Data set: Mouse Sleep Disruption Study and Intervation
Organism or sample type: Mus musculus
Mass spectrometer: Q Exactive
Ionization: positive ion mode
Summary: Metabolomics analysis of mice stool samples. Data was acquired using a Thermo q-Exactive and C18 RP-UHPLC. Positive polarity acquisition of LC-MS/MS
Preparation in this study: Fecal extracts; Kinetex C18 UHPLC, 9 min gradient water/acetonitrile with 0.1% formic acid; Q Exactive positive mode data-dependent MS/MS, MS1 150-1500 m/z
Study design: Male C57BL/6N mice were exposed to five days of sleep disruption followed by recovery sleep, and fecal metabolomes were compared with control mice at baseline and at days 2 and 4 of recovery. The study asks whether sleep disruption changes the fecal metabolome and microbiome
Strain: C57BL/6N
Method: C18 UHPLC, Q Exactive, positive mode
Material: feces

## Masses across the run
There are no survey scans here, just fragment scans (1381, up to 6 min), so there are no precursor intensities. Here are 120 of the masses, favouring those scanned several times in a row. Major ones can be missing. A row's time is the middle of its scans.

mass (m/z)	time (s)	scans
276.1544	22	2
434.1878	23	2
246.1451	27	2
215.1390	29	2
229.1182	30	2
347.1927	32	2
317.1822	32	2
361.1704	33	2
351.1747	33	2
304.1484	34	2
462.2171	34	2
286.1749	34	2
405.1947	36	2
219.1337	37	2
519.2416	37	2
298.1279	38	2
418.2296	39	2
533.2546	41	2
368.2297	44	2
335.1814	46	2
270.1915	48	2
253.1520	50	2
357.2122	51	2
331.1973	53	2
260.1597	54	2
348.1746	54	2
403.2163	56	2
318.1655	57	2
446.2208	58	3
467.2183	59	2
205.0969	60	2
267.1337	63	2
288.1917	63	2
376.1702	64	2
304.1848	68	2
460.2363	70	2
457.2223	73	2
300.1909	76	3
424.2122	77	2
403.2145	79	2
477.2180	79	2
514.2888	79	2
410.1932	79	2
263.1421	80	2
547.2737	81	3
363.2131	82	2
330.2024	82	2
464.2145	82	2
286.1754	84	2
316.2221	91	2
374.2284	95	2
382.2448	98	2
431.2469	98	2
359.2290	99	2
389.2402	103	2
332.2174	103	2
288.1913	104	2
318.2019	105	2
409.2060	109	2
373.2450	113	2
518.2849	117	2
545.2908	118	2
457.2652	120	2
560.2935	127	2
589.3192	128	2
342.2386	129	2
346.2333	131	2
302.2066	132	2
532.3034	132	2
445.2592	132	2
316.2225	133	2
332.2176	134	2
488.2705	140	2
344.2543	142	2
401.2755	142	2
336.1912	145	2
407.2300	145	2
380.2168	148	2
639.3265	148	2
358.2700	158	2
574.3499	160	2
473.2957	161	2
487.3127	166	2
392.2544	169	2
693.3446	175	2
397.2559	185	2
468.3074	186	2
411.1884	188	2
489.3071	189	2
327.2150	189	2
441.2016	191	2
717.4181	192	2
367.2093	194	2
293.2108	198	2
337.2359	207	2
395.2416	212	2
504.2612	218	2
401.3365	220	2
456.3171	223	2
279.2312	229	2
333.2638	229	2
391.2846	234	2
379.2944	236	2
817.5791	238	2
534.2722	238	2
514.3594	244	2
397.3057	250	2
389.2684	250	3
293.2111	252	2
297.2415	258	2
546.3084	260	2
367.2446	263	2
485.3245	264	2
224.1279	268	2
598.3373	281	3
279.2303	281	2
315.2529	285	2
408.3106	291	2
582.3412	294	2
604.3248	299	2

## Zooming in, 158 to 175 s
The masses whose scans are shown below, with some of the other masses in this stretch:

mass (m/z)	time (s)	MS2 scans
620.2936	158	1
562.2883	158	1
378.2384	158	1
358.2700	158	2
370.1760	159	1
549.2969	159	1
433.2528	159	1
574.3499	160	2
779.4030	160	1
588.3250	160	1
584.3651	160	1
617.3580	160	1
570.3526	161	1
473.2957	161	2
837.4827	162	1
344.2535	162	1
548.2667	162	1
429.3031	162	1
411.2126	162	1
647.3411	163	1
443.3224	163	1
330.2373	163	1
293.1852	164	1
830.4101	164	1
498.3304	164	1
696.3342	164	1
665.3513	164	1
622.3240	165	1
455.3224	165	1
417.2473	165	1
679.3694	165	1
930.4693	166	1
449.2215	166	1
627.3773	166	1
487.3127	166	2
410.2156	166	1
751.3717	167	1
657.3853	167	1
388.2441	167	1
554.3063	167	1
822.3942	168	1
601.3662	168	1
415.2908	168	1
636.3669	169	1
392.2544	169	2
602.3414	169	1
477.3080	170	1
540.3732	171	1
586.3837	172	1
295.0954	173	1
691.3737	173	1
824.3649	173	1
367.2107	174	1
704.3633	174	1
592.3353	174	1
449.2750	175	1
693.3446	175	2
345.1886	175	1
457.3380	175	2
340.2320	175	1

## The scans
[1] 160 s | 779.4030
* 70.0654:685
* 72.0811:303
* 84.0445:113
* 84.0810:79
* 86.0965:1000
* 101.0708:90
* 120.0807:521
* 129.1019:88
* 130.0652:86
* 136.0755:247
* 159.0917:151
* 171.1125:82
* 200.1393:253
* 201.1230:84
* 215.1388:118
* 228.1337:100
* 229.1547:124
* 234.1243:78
Fragments with one fitting formula: 159.0917 C10H11N2+, 130.0652 C9H8N+, 101.0708 C4H9N2O+, 86.0965 C5H12N+, 84.0810 C5H10N+, 84.0445 C4H6NO+, 72.0811 C4H10N+, 70.0654 C4H8N+. Commonly read as 159.0917 (tryptophan immonium), 86.0965 (leucine or isoleucine immonium), 70.0654 (proline immonium), though other structures fit. No confident formula. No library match.

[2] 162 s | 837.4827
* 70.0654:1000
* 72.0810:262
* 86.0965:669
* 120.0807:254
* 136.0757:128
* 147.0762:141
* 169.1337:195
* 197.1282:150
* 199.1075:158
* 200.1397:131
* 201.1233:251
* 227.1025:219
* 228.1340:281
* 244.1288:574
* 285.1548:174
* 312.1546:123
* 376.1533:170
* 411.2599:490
Fragments with one fitting formula: 169.1337 C9H17N2O+, 147.0762 C5H11N2O3+, 86.0965 C5H12N+, 72.0810 C4H10N+, 70.0654 C4H8N+. Commonly read as 86.0965 (leucine or isoleucine immonium), 70.0654 (proline immonium), though other structures fit. No confident formula. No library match.

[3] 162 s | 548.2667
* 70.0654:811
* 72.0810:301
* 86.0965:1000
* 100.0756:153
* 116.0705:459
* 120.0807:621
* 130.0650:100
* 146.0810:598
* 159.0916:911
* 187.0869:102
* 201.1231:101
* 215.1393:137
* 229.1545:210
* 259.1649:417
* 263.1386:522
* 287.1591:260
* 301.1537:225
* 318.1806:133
Fragments with one fitting formula: 159.0916 C10H11N2+, 146.0810 C6H12NO3+, 130.0650 C9H8N+, 116.0705 C5H10NO2+, 86.0965 C5H12N+, 72.0810 C4H10N+, 70.0654 C4H8N+. Commonly read as 159.0916 (tryptophan immonium), 86.0965 (leucine or isoleucine immonium), 70.0654 (proline immonium), though other structures fit. No confident formula. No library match.

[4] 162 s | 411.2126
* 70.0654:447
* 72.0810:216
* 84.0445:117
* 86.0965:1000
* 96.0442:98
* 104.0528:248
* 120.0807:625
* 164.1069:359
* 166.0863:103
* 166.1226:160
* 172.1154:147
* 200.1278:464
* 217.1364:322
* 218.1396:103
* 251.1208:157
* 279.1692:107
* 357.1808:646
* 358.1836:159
Likely formula C20H30N2O7 ([M+H]+, ion C20H31N2O7+). (p = 0.87). Class: Carboxylic acids and derivatives. This scan alone may not settle the call.
Peak formulas, by exact mass: 70.0654 = C4H8N+ | 72.0810 = C4H10N+ | 84.0445 = C4H6NO+ | 86.0965 = C5H12N+ | 96.0442 = C5H6NO+ | 164.1069 = C10H14NO+ | 166.0863 = C9H12NO2+ | 166.1226 = C10H16NO+ | 200.1278 = C10H18NO3+ | 279.1692 = C15H23N2O3+ | 357.1808 = C20H25N2O4+ loss of 3 H2O

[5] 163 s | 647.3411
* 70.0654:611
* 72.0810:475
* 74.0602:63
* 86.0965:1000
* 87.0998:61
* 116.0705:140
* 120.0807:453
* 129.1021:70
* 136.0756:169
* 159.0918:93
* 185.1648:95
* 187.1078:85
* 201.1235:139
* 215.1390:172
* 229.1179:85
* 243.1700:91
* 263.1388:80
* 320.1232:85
Best ion formula, uncertain: C31H47N6O9+. This ion alone may not settle the call. (p = 0.59).
Peak formulas, by exact mass: 70.0654 = C4H8N+ | 72.0810 = C4H10N+ | 74.0602 = C3H8NO+ | 86.0965 = C5H12N+ | 116.0705 = C5H10NO2+ | 159.0918 = C10H11N2+ | 185.1648 = C10H21N2O+ | 187.1078 = C8H15N2O3+ | 201.1235 = C9H17N2O3+ | 215.1390 = C10H19N2O3+ | 229.1179 = C10H17N2O4+ | 243.1700 = C12H23N2O3+ | 263.1388 = C14H19N2O3+ | 320.1232 = C15H18N3O5+

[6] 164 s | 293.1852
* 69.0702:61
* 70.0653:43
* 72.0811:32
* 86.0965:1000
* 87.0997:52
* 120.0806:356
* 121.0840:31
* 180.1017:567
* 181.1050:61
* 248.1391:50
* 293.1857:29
[M+H]+ of C16H24N2O3; a weak lead is COC(=O)C(Cc1ccccc1)NC(=O)C(N)CC(C)C or something close to it. (p = 0.69).
Peak formulas, by exact mass: 69.0702 = C5H9+ | 70.0653 = C4H8N+ | 86.0965 = C5H12N+ | 180.1017 = C10H14NO2+ | 293.1857 = C16H25N2O3+ precursor

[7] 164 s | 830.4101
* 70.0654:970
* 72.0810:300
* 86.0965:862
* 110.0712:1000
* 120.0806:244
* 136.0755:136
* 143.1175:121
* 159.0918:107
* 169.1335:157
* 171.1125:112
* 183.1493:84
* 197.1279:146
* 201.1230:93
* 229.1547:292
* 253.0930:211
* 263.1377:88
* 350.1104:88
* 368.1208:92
Fragments with one fitting formula: 159.0918 C10H11N2+, 86.0965 C5H12N+, 72.0810 C4H10N+, 70.0654 C4H8N+. Commonly read as 86.0965 (leucine or isoleucine immonium), 70.0654 (proline immonium), though other structures fit. No confident formula. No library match.

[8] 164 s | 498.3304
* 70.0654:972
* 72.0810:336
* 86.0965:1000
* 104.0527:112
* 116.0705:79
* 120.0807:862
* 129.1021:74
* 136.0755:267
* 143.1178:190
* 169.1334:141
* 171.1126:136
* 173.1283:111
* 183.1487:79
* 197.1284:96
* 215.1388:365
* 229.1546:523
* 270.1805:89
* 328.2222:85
Best ion formula, uncertain: C24H44N5O6+. (p = 0.59).
Peak formulas, by exact mass: 70.0654 = C4H8N+ | 72.0810 = C4H10N+ | 86.0965 = C5H12N+ | 116.0705 = C5H10NO2+ | 143.1178 = C7H15N2O+ | 169.1334 = C9H17N2O+ | 171.1126 = C8H15N2O2+ | 173.1283 = C8H17N2O2+ | 183.1487 = C10H19N2O+ | 197.1284 = C10H17N2O2+ | 215.1388 = C10H19N2O3+ | 229.1546 = C11H21N2O3+ | 270.1805 = C13H24N3O3+ | 328.2222 = C16H30N3O4+

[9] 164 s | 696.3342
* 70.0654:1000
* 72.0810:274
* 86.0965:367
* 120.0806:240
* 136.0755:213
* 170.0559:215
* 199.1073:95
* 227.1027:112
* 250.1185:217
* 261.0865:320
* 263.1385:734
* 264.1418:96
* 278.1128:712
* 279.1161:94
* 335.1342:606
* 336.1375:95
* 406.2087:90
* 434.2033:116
Best ion formula, uncertain: C34H46N7O9+. (p = 0.67).
Peak formulas, by exact mass: 70.0654 = C4H8N+ | 72.0810 = C4H10N+ | 86.0965 = C5H12N+ | 170.0559 = C6H8N3O3+ | 199.1073 = C9H15N2O3+ | 250.1185 = C12H16N3O3+ | 261.0865 = C13H13N2O4+ | 263.1385 = C14H19N2O3+ | 278.1128 = C13H16N3O4+ | 434.2033 = C20H28N5O6+
Possible structures for C34H45N7O9 [M+H]+ (probability): CC(C)C(NC(=O)CNC(=O)C(Cc1ccc(O)cc1)NC(=O)C(N)CC(N)=O)C(=O)N1CCCC1C(=O)NC(Cc1ccccc1)C(=O)O (in silico) (0.12) | not listed (0.88)

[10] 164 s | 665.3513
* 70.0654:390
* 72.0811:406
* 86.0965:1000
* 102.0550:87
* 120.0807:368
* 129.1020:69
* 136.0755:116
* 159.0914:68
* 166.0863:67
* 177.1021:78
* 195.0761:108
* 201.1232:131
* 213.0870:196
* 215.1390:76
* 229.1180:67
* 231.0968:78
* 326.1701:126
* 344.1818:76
Best ion formula, uncertain: C31H49N6O10+. (p = 0.81).
Peak formulas, by exact mass: 70.0654 = C4H8N+ | 72.0811 = C4H10N+ | 86.0965 = C5H12N+ | 102.0550 = C4H8NO2+ | 159.0914 = C10H11N2+ | 166.0863 = C9H12NO2+ | 177.1021 = C10H13N2O+ | 195.0761 = C9H11N2O3+ | 201.1232 = C9H17N2O3+ | 215.1390 = C10H19N2O3+ | 229.1180 = C10H17N2O4+ | 231.0968 = C9H15N2O5+ | 326.1701 = C15H24N3O5+ | 344.1818 = C15H26N3O6+

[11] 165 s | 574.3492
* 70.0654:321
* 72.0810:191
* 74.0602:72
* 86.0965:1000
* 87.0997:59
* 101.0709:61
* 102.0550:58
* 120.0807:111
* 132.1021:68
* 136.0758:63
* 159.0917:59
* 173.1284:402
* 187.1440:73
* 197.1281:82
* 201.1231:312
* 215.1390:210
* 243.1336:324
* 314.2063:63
Fragments with one fitting formula: 159.0917 C10H11N2+, 132.1021 C6H14NO2+, 102.0550 C4H8NO2+, 101.0709 C4H9N2O+, 86.0965 C5H12N+, 74.0602 C3H8NO+, 72.0810 C4H10N+, 70.0654 C4H8N+. Commonly read as 86.0965 (leucine or isoleucine immonium), 70.0654 (proline immonium), though other structures fit. No confident formula. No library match.

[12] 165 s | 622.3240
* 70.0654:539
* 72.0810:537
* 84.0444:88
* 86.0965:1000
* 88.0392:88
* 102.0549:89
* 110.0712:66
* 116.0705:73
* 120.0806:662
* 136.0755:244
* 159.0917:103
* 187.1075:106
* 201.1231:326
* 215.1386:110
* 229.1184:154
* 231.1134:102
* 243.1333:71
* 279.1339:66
Fragments with one fitting formula: 159.0917 C10H11N2+, 116.0705 C5H10NO2+, 102.0549 C4H8NO2+, 88.0392 C3H6NO2+, 86.0965 C5H12N+, 84.0444 C4H6NO+, 72.0810 C4H10N+, 70.0654 C4H8N+. Commonly read as 86.0965 (leucine or isoleucine immonium), 70.0654 (proline immonium), though other structures fit. No confident formula. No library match.

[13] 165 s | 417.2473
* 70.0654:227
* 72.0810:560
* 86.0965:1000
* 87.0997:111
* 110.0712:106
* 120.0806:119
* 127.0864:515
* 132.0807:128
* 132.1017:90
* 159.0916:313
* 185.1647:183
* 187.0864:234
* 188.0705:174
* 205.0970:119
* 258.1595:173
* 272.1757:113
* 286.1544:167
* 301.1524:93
[M+H]+ of C22H32N4O4; a weak lead is CC(C)CC(NC(=O)C(N)C(C)C)C(=O)NC(Cc1c[nH]c2ccccc12)C(=O)O or something close to it. (p = 0.52).
Peak formulas, by exact mass: 70.0654 = C4H8N+ | 72.0810 = C4H10N+ | 86.0965 = C5H12N+ | 110.0712 = C5H8N3+ | 127.0864 = C6H11N2O+ | 132.0807 = C9H10N+ | 132.1017 = C6H14NO2+ | 159.0916 = C10H11N2+ | 185.1647 = C10H21N2O+ | 187.0864 = C11H11N2O+ | 188.0705 = C11H10NO2+ | 205.0970 = C11H13N2O2+ | 258.1595 = C15H20N3O+ | 272.1757 = C16H22N3O+ | 286.1544 = C16H20N3O2+
Possible structures for C22H32N4O4 [M+H]+ (probability): CC(C)CC(NC(=O)C(N)C(C)C)C(=O)NC(Cc1c[nH]c2ccccc12)C(=O)O (0.14) | CCC(C)C(NC(=O)C(N)C(C)C)C(=O)NC(Cc1c[nH]c2ccccc12)C(=O)O (0.05) | not listed (0.81)

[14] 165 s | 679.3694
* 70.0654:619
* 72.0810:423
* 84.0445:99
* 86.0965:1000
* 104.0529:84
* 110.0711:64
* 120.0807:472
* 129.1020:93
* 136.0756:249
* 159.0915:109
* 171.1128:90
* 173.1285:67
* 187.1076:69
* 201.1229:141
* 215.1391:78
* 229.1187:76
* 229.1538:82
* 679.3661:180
Fragments with one fitting formula: 159.0915 C10H11N2+, 86.0965 C5H12N+, 84.0445 C4H6NO+, 72.0810 C4H10N+, 70.0654 C4H8N+. Commonly read as 86.0965 (leucine or isoleucine immonium), 70.0654 (proline immonium), though other structures fit. No confident formula. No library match.

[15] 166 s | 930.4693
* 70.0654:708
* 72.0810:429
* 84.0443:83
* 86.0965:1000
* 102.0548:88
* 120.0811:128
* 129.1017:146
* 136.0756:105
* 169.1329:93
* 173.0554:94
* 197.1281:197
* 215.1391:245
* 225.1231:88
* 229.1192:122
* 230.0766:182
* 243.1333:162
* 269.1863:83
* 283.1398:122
Best ion formula, uncertain: C47H64N9O11+. (p = 0.58).
Peak formulas, by exact mass: 70.0654 = C4H8N+ | 72.0810 = C4H10N+ | 84.0443 = C4H6NO+ | 86.0965 = C5H12N+ | 102.0548 = C4H8NO2+ | 169.1329 = C9H17N2O+ | 173.0554 = C6H9N2O4+ | 197.1281 = C10H17N2O2+ | 215.1391 = C10H19N2O3+ | 225.1231 = C11H17N2O3+ | 230.0766 = C8H12N3O5+ | 243.1333 = C11H19N2O4+ | 269.1863 = C14H25N2O3+

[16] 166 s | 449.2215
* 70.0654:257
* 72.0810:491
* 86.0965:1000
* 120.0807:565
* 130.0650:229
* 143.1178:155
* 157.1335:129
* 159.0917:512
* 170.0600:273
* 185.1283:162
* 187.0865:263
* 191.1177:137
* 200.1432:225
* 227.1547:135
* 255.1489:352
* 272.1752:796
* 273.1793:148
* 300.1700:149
[M+H]+ of C22H32N4O4S; a weak lead is CSCCC(NC(=O)C(Cc1c[nH]c2ccccc12)NC(=O)C(N)CC(C)C)C(=O)O or something close to it. (p = 0.52).
Peak formulas, by exact mass: 70.0654 = C4H8N+ | 72.0810 = C4H10N+ | 86.0965 = C5H12N+ | 130.0650 = C9H8N+ | 143.1178 = C7H15N2O+ | 157.1335 = C8H17N2O+ | 159.0917 = C10H11N2+ | 185.1283 = C9H17N2O2+ | 187.0865 = C11H11N2O+ | 191.1177 = C11H15N2O+ | 200.1432 = C14H18N+ | 227.1547 = C15H19N2+ | 272.1752 = C16H22N3O+ | 300.1700 = C17H22N3O2+

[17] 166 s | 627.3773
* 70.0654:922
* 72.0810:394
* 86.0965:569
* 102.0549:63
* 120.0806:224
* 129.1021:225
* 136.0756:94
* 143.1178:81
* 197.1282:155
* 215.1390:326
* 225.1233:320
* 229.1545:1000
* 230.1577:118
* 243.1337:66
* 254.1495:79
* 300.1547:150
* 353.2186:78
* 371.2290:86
Fragments with one fitting formula: 102.0549 C4H8NO2+, 86.0965 C5H12N+, 72.0810 C4H10N+, 70.0654 C4H8N+. Commonly read as 86.0965 (leucine or isoleucine immonium), 70.0654 (proline immonium), though other structures fit. No confident formula. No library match.

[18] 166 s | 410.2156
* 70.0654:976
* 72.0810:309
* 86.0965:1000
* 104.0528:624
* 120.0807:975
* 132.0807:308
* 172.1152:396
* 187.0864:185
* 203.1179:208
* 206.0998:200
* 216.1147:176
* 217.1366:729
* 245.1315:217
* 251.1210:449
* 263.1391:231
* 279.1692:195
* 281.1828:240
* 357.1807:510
Fragments with one fitting formula: 132.0807 C9H10N+, 86.0965 C5H12N+, 72.0810 C4H10N+, 70.0654 C4H8N+. Commonly read as 86.0965 (leucine or isoleucine immonium), 70.0654 (proline immonium), though other structures fit. No confident formula. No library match.

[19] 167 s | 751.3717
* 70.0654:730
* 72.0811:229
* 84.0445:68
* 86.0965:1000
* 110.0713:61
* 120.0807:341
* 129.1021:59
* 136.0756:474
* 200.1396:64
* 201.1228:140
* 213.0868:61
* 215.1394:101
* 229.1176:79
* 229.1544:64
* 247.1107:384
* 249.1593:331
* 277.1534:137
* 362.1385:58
Fragments with one fitting formula: 86.0965 C5H12N+, 84.0445 C4H6NO+, 72.0811 C4H10N+, 70.0654 C4H8N+. Commonly read as 86.0965 (leucine or isoleucine immonium), 70.0654 (proline immonium), though other structures fit. No confident formula. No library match.

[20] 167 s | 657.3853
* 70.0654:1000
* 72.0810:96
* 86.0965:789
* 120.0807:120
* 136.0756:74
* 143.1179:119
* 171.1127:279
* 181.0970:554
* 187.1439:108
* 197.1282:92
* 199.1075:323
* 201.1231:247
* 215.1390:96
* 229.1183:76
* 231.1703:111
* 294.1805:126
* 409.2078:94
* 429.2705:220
Fragments with one fitting formula: 86.0965 C5H12N+, 72.0810 C4H10N+, 70.0654 C4H8N+. Commonly read as 86.0965 (leucine or isoleucine immonium), 70.0654 (proline immonium), though other structures fit. No confident formula. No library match.

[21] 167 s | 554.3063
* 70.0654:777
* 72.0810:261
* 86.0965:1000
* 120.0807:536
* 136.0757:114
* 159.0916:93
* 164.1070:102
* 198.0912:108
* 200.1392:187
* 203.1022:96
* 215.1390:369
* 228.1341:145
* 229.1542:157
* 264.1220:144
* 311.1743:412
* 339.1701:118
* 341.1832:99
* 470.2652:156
Fragments with one fitting formula: 159.0916 C10H11N2+, 86.0965 C5H12N+, 72.0810 C4H10N+, 70.0654 C4H8N+. Commonly read as 86.0965 (leucine or isoleucine immonium), 70.0654 (proline immonium), though other structures fit. Candidate ion formulas, none certain: C27H44N3O9+, score 0.08. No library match.

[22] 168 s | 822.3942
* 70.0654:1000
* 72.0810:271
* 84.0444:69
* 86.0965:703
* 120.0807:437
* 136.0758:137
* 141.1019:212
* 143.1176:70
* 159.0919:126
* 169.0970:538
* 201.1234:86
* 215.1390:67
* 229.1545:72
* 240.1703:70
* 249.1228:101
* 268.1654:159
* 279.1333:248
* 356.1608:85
Fragments with one fitting formula: 159.0919 C10H11N2+, 86.0965 C5H12N+, 84.0444 C4H6NO+, 72.0810 C4H10N+, 70.0654 C4H8N+. Commonly read as 86.0965 (leucine or isoleucine immonium), 70.0654 (proline immonium), though other structures fit. No confident formula. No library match.

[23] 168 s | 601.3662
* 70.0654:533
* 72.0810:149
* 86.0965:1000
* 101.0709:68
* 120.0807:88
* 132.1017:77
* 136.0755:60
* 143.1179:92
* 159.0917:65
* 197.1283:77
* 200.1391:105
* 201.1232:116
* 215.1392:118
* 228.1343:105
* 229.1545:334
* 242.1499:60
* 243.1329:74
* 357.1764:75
Fragments with one fitting formula: 159.0917 C10H11N2+, 101.0709 C4H9N2O+, 86.0965 C5H12N+, 72.0810 C4H10N+, 70.0654 C4H8N+. Commonly read as 86.0965 (leucine or isoleucine immonium), 70.0654 (proline immonium), though other structures fit. No confident formula. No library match.

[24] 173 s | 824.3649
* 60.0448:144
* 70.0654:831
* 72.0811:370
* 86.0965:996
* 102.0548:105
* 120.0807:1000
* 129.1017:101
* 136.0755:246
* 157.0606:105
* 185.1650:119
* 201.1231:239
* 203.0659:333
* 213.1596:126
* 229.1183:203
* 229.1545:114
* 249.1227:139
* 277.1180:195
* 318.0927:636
Fragments with one fitting formula: 157.0606 C6H9N2O3+, 102.0548 C4H8NO2+, 86.0965 C5H12N+, 72.0811 C4H10N+, 70.0654 C4H8N+, 60.0448 C2H6NO+. Commonly read as 86.0965 (leucine or isoleucine immonium), 70.0654 (proline immonium), though other structures fit. No confident formula. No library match.

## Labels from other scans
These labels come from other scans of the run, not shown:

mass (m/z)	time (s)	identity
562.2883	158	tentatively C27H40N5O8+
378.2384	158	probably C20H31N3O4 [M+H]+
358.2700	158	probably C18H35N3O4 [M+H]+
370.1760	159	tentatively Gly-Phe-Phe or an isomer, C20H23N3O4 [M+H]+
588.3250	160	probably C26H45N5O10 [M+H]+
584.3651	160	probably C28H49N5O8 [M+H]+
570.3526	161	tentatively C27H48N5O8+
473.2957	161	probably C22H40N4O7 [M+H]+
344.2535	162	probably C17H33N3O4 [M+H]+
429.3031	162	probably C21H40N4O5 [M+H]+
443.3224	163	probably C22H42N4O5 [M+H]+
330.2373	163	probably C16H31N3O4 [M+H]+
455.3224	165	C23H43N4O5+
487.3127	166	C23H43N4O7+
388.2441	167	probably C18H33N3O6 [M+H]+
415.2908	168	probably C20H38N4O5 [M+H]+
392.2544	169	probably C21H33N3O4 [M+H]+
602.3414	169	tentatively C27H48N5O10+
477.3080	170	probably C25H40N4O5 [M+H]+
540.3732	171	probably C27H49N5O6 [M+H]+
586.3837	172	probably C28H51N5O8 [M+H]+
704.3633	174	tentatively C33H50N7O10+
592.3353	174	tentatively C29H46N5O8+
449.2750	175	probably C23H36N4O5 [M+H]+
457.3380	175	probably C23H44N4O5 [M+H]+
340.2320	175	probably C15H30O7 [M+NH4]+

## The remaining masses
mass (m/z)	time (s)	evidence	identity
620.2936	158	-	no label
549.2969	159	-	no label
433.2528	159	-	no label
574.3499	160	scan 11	no label
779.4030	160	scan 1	no label
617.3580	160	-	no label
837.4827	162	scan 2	no label
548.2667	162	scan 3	no label
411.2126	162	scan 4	probably C20H30N2O7 [M+H]+
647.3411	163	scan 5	tentatively C31H47N6O9+
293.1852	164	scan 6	tentatively COC(=O)C(Cc1ccccc1)NC(=O)C(N)CC(C)C or an isomer, C16H24N2O3 [M+H]+
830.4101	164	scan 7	no label
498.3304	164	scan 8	tentatively C24H44N5O6+
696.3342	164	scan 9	tentatively C34H46N7O9+
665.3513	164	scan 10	tentatively C31H49N6O10+
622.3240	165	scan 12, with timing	probably [M+K]+ of the molecule that gives 584.3651 (C28H49N5O8)
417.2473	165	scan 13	tentatively CC(C)CC(NC(=O)C(N)C(C)C)C(=O)NC(Cc1c[nH]c2ccccc12)C(=O)O or an isomer, C22H32N4O4 [M+H]+
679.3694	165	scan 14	no label
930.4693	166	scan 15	tentatively C47H64N9O11+
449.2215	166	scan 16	tentatively CSCCC(NC(=O)C(Cc1c[nH]c2ccccc12)NC(=O)C(N)CC(C)C)C(=O)O or an isomer, C22H32N4O4S [M+H]+
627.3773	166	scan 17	no label
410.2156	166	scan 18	no label
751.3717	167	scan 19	no label
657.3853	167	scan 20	no label
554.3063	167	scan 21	no label
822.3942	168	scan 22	no label
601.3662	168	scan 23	no label
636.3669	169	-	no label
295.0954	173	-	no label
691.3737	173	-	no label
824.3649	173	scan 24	no label
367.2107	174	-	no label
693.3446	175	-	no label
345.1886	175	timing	probably [M+Na]+ of the molecule that gives 340.2320 (C15H30O7)

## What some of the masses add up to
- At 160 s, 2 masses probably come from one molecule, C28H49N5O8: 584.3651 [M+H]+ and 622.3240 [M+K]+.
- At 175 s, 2 masses probably come from one molecule, C15H30O7: 340.2320 [M+NH4]+ and 345.1886 [M+Na]+.